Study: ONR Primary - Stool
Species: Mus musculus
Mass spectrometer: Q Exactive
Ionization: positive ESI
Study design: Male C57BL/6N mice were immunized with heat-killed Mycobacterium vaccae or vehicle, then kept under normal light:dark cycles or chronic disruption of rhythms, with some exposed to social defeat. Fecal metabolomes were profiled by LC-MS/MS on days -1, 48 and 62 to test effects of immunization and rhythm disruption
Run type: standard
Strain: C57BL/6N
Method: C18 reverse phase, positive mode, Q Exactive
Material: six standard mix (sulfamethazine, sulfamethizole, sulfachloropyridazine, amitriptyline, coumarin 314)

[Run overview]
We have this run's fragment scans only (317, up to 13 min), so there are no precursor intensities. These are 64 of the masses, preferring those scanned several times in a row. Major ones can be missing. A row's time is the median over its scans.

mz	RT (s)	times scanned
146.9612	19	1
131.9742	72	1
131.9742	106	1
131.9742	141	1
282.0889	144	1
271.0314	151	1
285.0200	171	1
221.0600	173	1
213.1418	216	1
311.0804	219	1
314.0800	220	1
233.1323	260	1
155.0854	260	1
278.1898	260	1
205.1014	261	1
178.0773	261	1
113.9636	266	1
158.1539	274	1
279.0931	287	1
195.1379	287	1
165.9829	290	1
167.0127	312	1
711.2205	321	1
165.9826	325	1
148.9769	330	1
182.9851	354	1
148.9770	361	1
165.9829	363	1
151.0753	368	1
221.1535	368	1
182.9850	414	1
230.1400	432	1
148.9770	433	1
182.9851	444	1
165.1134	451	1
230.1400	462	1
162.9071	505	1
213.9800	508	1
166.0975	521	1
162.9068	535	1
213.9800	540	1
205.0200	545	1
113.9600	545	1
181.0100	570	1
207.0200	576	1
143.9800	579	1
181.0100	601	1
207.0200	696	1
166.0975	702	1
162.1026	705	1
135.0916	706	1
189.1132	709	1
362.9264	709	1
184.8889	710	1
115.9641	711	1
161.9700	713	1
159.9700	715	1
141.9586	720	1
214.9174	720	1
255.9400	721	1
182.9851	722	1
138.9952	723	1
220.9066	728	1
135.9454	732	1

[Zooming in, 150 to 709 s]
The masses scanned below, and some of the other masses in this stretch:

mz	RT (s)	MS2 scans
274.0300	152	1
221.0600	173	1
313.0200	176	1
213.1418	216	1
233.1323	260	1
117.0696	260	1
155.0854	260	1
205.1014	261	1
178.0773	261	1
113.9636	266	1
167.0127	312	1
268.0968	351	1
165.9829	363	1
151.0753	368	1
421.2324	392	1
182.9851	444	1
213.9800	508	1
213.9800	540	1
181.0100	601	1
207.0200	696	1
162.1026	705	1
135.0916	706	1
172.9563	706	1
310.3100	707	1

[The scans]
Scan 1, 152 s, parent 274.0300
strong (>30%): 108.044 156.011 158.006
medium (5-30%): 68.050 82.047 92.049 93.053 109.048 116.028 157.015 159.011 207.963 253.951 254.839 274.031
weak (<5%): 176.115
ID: No confident formula. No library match.

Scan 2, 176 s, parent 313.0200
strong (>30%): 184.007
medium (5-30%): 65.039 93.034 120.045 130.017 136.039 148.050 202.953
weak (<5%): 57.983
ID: No confident formula. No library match.

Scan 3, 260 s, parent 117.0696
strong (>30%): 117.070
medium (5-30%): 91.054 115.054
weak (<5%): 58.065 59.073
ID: Composition C9H9+; not identified further.

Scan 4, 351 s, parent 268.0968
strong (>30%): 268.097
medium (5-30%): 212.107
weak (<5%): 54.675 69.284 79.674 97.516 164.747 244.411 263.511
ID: Composition C16H14NO3+; not identified further. This scan alone may not settle the call.

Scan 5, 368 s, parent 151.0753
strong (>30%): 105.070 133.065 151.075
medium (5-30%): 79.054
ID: C9H11O2+; most likely C9H10O2 as [M+H]+. No structure assigned. Estimated probability 0.87.
Peak assignments:
- 79.054 C6H7+ loss of C3H4O2
- 105.070 C8H9+ loss of CH2O2
- 133.065 C9H9O+ loss of H2O
- 151.075 precursor

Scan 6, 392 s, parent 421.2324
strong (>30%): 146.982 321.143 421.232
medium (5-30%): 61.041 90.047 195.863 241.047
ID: Tentatively Tri(butoxyethyl)phosphate, CCCCOCCOP(=O)(OCCOCCCC)OCCOCCCC (C18H39O7P, [M+Na]+). Estimated probability 0.56.
Candidates for C18H39O7P [M+Na]+, with the chance of each:
- Tri(butoxyethyl)phosphate, CCCCOCCOP(=O)(OCCOCCCC)OCCOCCCC: 0.66
- 2-[2-(2-dodecoxyethoxy)ethoxy]ethyl dihydrogen phosphate, CCCCCCCCCCCCOCCOCCOCCOP(=O)(O)O: 0.06
- something else: 0.28
Peak assignments:
- 90.047 C7H6+•
- 146.982 C2H5NaO4P+
- 321.143 C12H27NaO6P+
- 421.232 precursor

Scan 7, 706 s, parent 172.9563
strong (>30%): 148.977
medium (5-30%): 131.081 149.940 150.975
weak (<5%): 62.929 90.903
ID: Likely inorganic or metal-containing ion. Estimated probability 0.80.

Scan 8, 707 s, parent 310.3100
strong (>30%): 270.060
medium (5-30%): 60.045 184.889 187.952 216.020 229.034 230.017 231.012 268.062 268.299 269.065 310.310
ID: Best ion formula, uncertain: C20H40NO+. Some main peaks are unassigned, so the spectrum may be mixed.

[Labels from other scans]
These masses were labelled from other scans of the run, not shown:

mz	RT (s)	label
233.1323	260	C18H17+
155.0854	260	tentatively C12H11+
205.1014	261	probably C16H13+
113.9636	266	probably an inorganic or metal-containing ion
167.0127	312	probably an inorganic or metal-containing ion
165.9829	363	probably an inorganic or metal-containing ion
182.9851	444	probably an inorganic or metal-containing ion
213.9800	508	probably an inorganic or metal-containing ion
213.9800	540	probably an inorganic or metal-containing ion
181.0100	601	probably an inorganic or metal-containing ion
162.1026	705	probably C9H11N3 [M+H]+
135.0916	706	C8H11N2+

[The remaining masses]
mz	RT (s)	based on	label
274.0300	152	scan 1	no label
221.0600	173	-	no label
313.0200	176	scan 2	no label
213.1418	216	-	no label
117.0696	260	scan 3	probably C9H9+
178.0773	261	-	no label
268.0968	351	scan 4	probably C16H14NO3+
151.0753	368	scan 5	probably C9H10O2 [M+H]+
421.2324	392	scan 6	tentatively Tri(butoxyethyl)phosphate, C18H39O7P [M+Na]+, usually a lab contaminant
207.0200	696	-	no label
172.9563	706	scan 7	probably an inorganic or metal-containing ion
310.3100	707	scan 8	tentatively C20H40NO+ (the spectrum may be mixed)